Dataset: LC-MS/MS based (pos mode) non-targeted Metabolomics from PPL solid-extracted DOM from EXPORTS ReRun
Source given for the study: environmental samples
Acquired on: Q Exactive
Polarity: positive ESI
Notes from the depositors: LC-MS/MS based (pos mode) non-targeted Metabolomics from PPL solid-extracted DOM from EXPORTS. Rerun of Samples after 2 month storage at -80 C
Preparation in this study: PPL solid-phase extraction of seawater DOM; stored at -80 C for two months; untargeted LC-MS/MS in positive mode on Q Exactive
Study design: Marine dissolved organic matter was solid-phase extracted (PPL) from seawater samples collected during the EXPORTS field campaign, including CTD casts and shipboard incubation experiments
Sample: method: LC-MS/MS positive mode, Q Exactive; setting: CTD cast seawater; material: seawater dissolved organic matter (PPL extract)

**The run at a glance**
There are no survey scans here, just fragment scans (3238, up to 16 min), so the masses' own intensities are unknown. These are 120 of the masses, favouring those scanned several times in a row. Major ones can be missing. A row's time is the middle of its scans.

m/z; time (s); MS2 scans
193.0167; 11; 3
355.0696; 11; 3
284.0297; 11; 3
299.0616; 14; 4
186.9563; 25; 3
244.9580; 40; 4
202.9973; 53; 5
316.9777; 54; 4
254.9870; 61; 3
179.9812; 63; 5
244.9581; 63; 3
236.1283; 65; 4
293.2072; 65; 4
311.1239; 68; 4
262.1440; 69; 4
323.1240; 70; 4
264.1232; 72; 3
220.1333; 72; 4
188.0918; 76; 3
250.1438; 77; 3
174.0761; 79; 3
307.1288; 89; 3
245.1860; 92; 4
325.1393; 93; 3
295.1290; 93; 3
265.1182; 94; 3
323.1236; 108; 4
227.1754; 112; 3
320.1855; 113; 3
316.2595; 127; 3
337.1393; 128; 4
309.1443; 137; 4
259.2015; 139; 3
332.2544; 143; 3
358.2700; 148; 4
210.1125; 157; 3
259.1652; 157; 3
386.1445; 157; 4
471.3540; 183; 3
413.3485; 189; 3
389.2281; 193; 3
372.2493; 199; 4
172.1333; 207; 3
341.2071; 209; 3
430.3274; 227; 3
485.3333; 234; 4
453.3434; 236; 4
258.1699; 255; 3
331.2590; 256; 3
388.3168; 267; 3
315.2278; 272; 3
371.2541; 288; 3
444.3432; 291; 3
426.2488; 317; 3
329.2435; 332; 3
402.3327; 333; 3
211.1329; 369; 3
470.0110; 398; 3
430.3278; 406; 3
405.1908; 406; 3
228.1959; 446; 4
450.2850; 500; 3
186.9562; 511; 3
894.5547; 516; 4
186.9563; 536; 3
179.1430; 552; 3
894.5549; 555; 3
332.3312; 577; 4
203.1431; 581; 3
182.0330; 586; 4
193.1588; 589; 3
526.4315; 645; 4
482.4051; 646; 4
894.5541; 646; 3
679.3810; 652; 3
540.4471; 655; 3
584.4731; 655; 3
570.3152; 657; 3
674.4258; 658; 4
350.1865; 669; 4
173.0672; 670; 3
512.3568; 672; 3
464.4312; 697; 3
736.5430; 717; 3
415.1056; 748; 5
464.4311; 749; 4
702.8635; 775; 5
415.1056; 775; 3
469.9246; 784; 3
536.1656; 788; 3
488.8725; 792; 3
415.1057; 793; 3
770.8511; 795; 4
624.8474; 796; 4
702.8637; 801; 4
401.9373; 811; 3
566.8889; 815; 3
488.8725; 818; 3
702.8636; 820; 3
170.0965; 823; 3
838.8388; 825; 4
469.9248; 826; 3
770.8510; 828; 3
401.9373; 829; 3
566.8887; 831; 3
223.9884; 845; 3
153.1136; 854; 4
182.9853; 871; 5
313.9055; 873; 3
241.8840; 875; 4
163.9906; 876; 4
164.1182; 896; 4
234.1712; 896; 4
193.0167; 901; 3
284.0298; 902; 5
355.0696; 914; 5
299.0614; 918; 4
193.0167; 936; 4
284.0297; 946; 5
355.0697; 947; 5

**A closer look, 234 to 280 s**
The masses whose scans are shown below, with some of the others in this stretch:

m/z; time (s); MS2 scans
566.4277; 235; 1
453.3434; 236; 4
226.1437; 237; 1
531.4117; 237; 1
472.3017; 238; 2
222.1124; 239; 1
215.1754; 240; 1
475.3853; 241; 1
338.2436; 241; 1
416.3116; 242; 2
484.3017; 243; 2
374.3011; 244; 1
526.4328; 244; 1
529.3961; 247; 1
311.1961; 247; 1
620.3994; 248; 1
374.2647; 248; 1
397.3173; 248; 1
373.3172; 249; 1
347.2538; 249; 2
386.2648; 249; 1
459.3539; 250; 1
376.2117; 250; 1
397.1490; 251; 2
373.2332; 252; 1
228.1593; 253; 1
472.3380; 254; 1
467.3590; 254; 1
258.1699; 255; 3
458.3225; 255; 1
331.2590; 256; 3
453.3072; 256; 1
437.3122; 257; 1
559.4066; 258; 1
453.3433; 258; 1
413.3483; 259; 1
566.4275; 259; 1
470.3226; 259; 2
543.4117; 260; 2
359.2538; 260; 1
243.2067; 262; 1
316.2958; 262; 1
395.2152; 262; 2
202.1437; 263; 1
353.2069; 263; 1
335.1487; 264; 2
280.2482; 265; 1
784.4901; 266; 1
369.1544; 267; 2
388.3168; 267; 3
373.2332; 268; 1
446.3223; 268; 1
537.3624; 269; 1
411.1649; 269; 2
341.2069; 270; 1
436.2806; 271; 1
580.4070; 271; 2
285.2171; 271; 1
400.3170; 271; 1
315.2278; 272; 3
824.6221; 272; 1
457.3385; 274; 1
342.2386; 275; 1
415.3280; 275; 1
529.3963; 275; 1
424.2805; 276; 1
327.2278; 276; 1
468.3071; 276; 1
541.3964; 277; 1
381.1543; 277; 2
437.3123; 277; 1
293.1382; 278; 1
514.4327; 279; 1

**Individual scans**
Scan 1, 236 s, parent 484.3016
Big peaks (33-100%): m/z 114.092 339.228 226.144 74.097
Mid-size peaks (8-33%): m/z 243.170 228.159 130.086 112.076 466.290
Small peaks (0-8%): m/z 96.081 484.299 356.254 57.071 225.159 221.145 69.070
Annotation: Tentative composition C24H42N3O7+.
Peaks:
  57.071 C4H9+
  74.097 C4H12N+
  96.081 C6H10N+
  112.076 C6H10NO+
  114.092 C6H12NO+
  130.086 C6H12NO2+
  226.144 C12H20NO3+
  484.299 C24H42N3O7+ precursor

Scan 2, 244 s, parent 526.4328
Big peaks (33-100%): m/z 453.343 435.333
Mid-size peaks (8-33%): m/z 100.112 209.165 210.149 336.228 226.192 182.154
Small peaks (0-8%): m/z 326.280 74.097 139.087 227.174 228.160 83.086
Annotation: By mass alone: 100.112 C6H14N+, 74.097 C4H12N+.

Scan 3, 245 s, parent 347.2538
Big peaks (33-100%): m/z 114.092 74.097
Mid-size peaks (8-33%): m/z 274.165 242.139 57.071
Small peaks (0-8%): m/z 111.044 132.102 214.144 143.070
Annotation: Tentative composition C17H35N2O5+.
Peaks:
  57.071 C4H9+
  74.097 C4H12N+
  111.044 C6H7O2+
  114.092 C6H12NO+
  274.165 C13H24NO5+

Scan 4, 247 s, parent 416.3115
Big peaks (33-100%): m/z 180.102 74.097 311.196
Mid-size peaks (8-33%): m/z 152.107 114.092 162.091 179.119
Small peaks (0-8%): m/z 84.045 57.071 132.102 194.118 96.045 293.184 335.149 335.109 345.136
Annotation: By mass alone: 114.092 C6H12NO+, 96.045 C5H6NO+, 84.045 C4H6NO+, 74.097 C4H12N+.

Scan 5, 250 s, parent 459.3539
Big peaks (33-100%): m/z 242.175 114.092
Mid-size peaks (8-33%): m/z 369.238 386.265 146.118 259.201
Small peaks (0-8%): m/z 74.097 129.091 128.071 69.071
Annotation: By mass alone: 146.118 C7H16NO2+, 129.091 C7H13O2+, 128.071 C6H10NO2+, 114.092 C6H12NO+, 74.097 C4H12N+. Candidate ion formulas, none certain: C23H47N4O5+ 0.15.

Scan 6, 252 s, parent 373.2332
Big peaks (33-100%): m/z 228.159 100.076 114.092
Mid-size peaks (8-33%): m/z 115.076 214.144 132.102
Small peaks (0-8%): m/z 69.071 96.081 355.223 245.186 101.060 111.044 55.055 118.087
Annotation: Tentatively O=C(O)CCCCCNC(=O)CCCCC(=O)NCCCCCC(=O)O or a related isomer (C18H32N2O6, [M+H]+).
Peaks:
  69.071 C5H9+
  96.081 C6H10N+
  100.076 C5H10NO+
  101.060 C5H9O2+
  114.092 C6H12NO+
  115.076 C6H11O2+
  132.102 C6H14NO2+
  214.144 C11H20NO3+
  228.159 C12H22NO3+
  245.186 C12H25N2O3+
  355.223 C18H31N2O5+
Candidates for C18H32N2O6 [M+H]+, with the chance of each:
  O=C(O)CCCCCNC(=O)CCCCC(=O)NCCCCCC(=O)O: 0.08
  O=C(O)CCCCCNC(=O)CCCCCNC(=O)CCCCC(=O)O (in silico): 0.03
  none of these: 0.89

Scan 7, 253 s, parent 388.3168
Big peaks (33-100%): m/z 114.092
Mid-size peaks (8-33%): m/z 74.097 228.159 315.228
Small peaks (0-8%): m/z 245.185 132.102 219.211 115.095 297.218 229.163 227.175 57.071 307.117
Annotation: Tentative composition C20H42N3O4+.
Peaks:
  74.097 C4H12N+
  114.092 C6H12NO+
  132.102 C6H14NO2+
  228.159 C12H22NO3+
  315.228 C16H31N2O4+

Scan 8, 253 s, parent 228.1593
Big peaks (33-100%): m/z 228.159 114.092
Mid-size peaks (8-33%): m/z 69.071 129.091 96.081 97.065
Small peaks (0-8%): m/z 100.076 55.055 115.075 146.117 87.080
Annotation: Candidate ion formulas, none certain: C12H22NO3+ 0.85. Top candidate: [M+H]+ of C12H21NO3. If C12H22NO3+: assigned product ions: 129.091 C7H13O2+, 115.075 C6H11O2+, 114.092 C6H12NO+, 100.076 C5H10NO+, 97.065 C6H9O+, 96.081 C6H10N+, 69.071 C5H9+, 55.055 C4H7+.

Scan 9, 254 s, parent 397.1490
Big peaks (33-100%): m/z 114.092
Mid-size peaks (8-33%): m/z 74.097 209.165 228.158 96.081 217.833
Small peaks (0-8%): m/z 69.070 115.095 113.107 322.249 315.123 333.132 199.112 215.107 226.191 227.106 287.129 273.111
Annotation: Tentative composition C19H25O9+. This scan alone may not settle the call. Much of the strong signal is not assigned to this ion.

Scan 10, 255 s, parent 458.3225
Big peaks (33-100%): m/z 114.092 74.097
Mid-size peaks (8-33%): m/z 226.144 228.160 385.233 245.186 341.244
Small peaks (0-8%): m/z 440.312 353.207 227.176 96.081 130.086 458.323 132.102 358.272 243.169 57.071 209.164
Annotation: Tentatively CC(C)(C)OC(=O)NCCCCCC(=O)NCCCCCC(=O)NCCCCCC(=O)O or a related isomer (C23H43N3O6, [M+H]+).
Peaks:
  74.097 C4H12N+
  96.081 C6H10N+
  114.092 C6H12NO+
  130.086 C6H12NO2+
  226.144 C12H20NO3+
  227.176 C12H23N2O2+
  228.160 C12H22NO3+
  245.186 C12H25N2O3+
  341.244 C18H33N2O4+
  440.312 C23H42N3O5+
  458.323 C23H44N3O6+ precursor
Candidates for C23H43N3O6 [M+H]+, with the chance of each:
  CC(C)(C)OC(=O)NCCCCCC(=O)NCCCCCC(=O)NCCCCCC(=O)O: 0.10
  none of these: 0.90

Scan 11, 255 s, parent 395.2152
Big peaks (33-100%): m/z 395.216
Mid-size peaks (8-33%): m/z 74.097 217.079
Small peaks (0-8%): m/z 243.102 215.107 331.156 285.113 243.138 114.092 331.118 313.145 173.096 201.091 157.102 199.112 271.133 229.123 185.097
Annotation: Likely formula C18H32N2O6 ([M+Na]+, ion C18H32N2NaO6+). Another ion of the same compound would help confirm this.
Peaks:
  74.097 C4H12N+
  114.092 C6H12NO+
  157.102 C12H13+
  173.096 C12H13O+
  185.097 C13H13O+
  199.112 C14H15O+
  201.091 C13H13O2+
  215.107 C14H15O2+
  217.079 C6H14N2NaO5+
  229.123 C15H17O2+
  243.102 C15H15O3+
  243.138 C16H19O2+
  271.133 C17H19O3+
  395.216 C18H32N2NaO6+ precursor

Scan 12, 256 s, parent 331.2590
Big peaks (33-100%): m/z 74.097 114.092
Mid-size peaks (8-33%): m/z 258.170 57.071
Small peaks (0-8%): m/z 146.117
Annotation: Tentative composition C17H35N2O4+.
Peaks:
  57.071 C4H9+
  74.097 C4H12N+
  114.092 C6H12NO+
  146.117 C7H16NO2+
  258.170 C13H24NO4+

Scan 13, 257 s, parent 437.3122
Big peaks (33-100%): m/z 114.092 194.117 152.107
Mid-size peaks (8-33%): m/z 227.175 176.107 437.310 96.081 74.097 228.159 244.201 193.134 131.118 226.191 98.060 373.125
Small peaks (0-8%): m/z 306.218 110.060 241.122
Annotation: Likely formula C23H40N4O4 ([M+H]+, ion C23H41N4O4+).
Peaks:
  74.097 C4H12N+
  96.081 C6H10N+
  98.060 C5H8NO+
  110.060 C6H8NO+
  114.092 C6H12NO+
  131.118 C6H15N2O+
  152.107 C9H14NO+
  176.107 C11H14NO+
  193.134 C11H17N2O+
  194.117 C11H16NO2+
  226.191 C12H24N3O+
  306.218 C17H28N3O2+
  437.310 C23H41N4O4+ precursor

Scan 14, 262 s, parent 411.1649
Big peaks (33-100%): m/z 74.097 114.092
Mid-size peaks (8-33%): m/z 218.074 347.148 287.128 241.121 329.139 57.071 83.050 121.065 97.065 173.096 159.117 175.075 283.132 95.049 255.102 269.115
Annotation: Tentative composition C20H27O9+.
Peaks:
  57.071 C4H9+
  83.050 C5H7O+
  95.049 C6H7O+
  97.065 C6H9O+
  121.065 C8H9O+
  159.117 C12H15+
  173.096 C12H13O+
  175.075 C11H11O2+
  218.074 C16H10O+•
  287.128 C17H19O4+
  329.139 C19H21O5+

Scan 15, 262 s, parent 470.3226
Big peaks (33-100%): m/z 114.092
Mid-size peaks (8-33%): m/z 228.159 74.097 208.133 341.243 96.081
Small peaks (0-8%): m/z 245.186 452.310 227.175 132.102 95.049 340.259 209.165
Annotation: Tentative composition C24H44N3O6+.
Peaks:
  74.097 C4H12N+
  95.049 C6H7O+
  96.081 C6H10N+
  114.092 C6H12NO+
  132.102 C6H14NO2+
  208.133 C12H18NO2+
  227.175 C12H23N2O2+
  228.159 C12H22NO3+
  245.186 C12H25N2O3+

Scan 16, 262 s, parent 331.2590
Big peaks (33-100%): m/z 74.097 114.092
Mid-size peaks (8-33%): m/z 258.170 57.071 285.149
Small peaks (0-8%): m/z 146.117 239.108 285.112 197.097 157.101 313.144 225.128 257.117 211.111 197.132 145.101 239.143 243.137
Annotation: Tentative composition C17H35N2O4+.
Peaks:
  57.071 C4H9+
  74.097 C4H12N+
  114.092 C6H12NO+
  145.101 C11H13+
  146.117 C7H16NO2+
  157.101 C12H13+
  258.170 C13H24NO4+

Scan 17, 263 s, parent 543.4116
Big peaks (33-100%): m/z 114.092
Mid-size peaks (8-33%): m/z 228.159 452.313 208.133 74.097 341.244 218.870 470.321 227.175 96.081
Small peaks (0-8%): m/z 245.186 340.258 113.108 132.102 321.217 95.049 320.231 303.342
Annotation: By mass alone: 114.092 C6H12NO+, 96.081 C6H10N+, 74.097 C4H12N+.

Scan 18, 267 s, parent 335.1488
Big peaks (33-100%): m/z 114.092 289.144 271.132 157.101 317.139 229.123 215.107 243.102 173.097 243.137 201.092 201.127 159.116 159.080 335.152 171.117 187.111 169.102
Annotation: Ion formula C18H23O6+; adduct and structure open.
Peaks:
  157.101 C12H13+
  159.080 C11H11O+
  159.116 C12H15+
  169.102 C13H13+
  171.117 C13H15+
  173.097 C12H13O+
  187.111 C13H15O+
  201.092 C13H13O2+
  201.127 C14H17O+
  215.107 C14H15O2+
  229.123 C15H17O2+
  243.102 C15H15O3+
  289.144 C17H21O4+
  317.139 C18H21O5+
  335.152 C18H23O6+ precursor

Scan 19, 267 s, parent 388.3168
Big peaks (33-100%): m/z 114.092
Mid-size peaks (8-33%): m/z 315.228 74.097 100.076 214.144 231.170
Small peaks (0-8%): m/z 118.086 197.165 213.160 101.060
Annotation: By mass alone: 118.086 C5H12NO2+, 114.092 C6H12NO+, 100.076 C5H10NO+, 74.097 C4H12N+. Candidate ion formulas, none certain: C20H42N3O4+ 0.10.

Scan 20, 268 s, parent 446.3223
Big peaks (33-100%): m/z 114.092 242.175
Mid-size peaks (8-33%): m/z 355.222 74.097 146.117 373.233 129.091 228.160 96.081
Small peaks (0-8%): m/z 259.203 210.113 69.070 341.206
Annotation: Likely formula C22H40N2O6 ([M+NH4]+, ion C22H44N3O6+). Likely class: Fatty Acyls.
Peaks:
  69.070 C5H9+
  74.097 C4H12N+
  96.081 C6H10N+
  114.092 C6H12NO+
  129.091 C7H13O2+
  146.117 C7H16NO2+
  210.113 C11H16NO3+
  228.160 C12H22NO3+
  242.175 C13H24NO3+
  259.203 C13H27N2O3+

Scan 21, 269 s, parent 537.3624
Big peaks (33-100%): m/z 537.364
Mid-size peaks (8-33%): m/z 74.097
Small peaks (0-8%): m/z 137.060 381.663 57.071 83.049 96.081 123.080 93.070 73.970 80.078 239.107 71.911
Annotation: By mass alone: 96.081 C6H10N+, 93.070 C7H9+, 83.049 C5H7O+, 74.097 C4H12N+.

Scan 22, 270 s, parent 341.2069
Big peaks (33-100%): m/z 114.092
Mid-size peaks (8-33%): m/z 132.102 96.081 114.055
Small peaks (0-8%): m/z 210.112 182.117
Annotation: Likely formula C17H28N2O5 ([M+H]+, ion C17H29N2O5+).
Peaks:
  96.081 C6H10N+
  114.055 C5H8NO2+
  114.092 C6H12NO+
  132.102 C6H14NO2+
  182.117 C10H16NO2+
  210.112 C11H16NO3+
Candidates for C17H28N2O5 [M+H]+, with the chance of each:
  CC1CC(=O)N(CCCCCC(=O)NCCCCCC(=O)O)C1=O (in silico): 0.14
  none of these: 0.86

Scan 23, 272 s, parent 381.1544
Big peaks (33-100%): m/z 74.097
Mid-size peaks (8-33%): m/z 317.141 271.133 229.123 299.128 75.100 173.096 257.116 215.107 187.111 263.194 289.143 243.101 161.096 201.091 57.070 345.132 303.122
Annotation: Likely formula C19H24O8 ([M+H]+, ion C19H25O8+).

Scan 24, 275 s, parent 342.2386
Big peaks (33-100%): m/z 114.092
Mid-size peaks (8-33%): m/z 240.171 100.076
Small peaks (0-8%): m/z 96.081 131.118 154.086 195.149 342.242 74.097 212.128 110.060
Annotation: Likely formula C17H31N3O4 ([M+H]+, ion C17H32N3O4+).
Peaks:
  96.081 C6H10N+
  100.076 C5H10NO+
  114.092 C6H12NO+
  131.118 C6H15N2O+
  154.086 C8H12NO2+
  195.149 C11H19N2O+
  240.171 C12H22N3O2+
  342.242 C17H32N3O4+ precursor

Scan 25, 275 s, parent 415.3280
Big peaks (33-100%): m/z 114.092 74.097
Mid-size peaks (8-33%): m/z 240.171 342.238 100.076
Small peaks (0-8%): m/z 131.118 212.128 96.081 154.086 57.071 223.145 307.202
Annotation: Tentative composition C21H43N4O4+. Another ion of the same compound would help confirm this.
Peaks:
  57.071 C4H9+
  74.097 C4H12N+
  96.081 C6H10N+
  100.076 C5H10NO+
  114.092 C6H12NO+
  131.118 C6H15N2O+
  154.086 C8H12NO2+
  212.128 C11H18NO3+
  240.171 C12H22N3O2+

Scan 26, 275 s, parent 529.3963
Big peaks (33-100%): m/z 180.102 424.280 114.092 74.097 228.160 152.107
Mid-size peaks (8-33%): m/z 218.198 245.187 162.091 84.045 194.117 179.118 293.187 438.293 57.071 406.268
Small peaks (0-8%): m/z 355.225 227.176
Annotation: By mass alone: 114.092 C6H12NO+, 84.045 C4H6NO+, 74.097 C4H12N+.

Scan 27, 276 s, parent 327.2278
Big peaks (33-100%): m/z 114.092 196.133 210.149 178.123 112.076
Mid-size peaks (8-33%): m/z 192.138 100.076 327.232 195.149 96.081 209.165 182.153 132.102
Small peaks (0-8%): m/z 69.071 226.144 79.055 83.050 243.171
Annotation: Likely formula C17H30N2O4 ([M+H]+, ion C17H31N2O4+).
Peaks:
  69.071 C5H9+
  79.055 C6H7+
  83.050 C5H7O+
  96.081 C6H10N+
  100.076 C5H10NO+
  112.076 C6H10NO+
  114.092 C6H12NO+
  132.102 C6H14NO2+
  178.123 C11H16NO+
  192.138 C12H18NO+
  195.149 C11H19N2O+
  196.133 C11H18NO2+
  209.165 C12H21N2O+
  210.149 C12H20NO2+
  226.144 C12H20NO3+
  243.171 C12H23N2O3+
  327.232 C17H31N2O4+ precursor

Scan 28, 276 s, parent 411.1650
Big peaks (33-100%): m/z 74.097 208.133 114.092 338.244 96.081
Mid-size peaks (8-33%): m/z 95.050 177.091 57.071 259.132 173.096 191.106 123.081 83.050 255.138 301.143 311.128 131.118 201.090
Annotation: Ion formula C20H27O9+; adduct and structure open. This scan alone may not settle the call. Much of the strong signal is not assigned to this ion.

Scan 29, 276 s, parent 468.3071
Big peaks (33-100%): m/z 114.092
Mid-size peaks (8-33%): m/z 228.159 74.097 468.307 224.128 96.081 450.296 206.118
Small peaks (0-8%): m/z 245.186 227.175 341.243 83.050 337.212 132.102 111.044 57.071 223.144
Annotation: Likely formula C24H41N3O6 ([M+H]+, ion C24H42N3O6+).
Peaks:
  74.097 C4H12N+
  83.050 C5H7O+
  96.081 C6H10N+
  114.092 C6H12NO+
  132.102 C6H14NO2+
  206.118 C12H16NO2+
  224.128 C12H18NO3+
  227.175 C12H23N2O2+
  228.159 C12H22NO3+
  245.186 C12H25N2O3+
  468.307 C24H42N3O6+ precursor

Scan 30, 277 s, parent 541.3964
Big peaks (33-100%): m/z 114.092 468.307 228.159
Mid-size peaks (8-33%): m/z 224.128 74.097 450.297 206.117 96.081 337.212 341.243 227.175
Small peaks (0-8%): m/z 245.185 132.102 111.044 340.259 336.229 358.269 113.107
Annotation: Tentative composition C28H53N4O6+. Another ion of the same compound would help confirm this.
Peaks:
  74.097 C4H12N+
  96.081 C6H10N+
  111.044 C6H7O2+
  114.092 C6H12NO+
  132.102 C6H14NO2+
  206.117 C10H14N4O+•
  224.128 C12H18NO3+
  227.175 C12H23N2O2+

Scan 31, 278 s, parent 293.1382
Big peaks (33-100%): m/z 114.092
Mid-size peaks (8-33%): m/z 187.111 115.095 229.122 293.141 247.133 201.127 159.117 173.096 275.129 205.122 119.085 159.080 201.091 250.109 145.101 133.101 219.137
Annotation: Likely formula C16H20O5 ([M+H]+, ion C16H21O5+).

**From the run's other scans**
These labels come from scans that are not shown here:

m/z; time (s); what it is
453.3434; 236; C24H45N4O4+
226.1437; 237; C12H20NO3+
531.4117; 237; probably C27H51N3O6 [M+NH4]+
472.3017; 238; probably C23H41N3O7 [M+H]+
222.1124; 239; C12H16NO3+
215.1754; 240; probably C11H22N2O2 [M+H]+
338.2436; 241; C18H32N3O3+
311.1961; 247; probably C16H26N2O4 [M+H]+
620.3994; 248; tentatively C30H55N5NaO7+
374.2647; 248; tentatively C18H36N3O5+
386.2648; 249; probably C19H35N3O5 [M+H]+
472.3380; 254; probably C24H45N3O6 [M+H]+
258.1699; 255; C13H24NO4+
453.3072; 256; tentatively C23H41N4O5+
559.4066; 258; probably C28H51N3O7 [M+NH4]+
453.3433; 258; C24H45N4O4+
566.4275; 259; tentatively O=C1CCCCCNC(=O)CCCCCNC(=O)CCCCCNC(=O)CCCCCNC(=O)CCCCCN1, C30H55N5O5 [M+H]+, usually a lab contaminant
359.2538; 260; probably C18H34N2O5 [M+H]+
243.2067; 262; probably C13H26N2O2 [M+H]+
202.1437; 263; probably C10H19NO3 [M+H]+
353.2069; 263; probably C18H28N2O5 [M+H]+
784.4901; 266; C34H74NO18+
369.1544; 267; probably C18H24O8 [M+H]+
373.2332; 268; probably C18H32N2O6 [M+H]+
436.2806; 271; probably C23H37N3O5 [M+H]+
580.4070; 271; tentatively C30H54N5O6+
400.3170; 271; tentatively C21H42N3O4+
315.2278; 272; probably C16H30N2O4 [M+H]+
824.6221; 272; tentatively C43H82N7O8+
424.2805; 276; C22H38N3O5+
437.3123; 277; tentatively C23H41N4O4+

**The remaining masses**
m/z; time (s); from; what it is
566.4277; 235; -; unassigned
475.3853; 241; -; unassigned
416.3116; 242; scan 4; unassigned
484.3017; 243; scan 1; tentatively C24H42N3O7+
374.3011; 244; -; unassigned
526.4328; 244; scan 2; unassigned
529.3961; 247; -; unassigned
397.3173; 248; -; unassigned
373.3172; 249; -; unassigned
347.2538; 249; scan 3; tentatively C17H35N2O5+
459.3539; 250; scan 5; unassigned
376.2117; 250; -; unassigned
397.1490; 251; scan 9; tentatively C19H25O9+ (the spectrum may be mixed)
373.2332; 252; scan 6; tentatively O=C(O)CCCCCNC(=O)CCCCC(=O)NCCCCCC(=O)O or an isomer, C18H32N2O6 [M+H]+, usually a lab contaminant
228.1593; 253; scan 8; unassigned
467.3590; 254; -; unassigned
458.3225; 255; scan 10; tentatively CC(C)(C)OC(=O)NCCCCCC(=O)NCCCCCC(=O)NCCCCCC(=O)O or an isomer, C23H43N3O6 [M+H]+
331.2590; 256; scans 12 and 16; tentatively C17H35N2O4+
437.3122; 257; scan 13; probably C23H40N4O4 [M+H]+
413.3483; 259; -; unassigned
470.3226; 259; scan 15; tentatively C24H44N3O6+
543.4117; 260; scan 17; unassigned
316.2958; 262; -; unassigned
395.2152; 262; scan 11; probably C18H32N2O6 [M+Na]+
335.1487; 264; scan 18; C18H23O6+
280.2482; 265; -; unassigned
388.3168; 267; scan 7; tentatively C20H42N3O4+
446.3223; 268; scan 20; probably C22H40N2O6 [M+NH4]+
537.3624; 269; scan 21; unassigned
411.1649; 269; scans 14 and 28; tentatively C20H27O9+
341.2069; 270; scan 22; probably C17H28N2O5 [M+H]+
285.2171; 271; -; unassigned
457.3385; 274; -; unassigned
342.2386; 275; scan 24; probably C17H31N3O4 [M+H]+
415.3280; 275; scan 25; tentatively C21H43N4O4+
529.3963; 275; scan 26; unassigned
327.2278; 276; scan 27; probably C17H30N2O4 [M+H]+
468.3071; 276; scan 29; probably C24H41N3O6 [M+H]+
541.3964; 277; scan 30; tentatively C28H53N4O6+
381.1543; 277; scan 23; probably C19H24O8 [M+H]+
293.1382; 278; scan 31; probably C16H20O5 [M+H]+
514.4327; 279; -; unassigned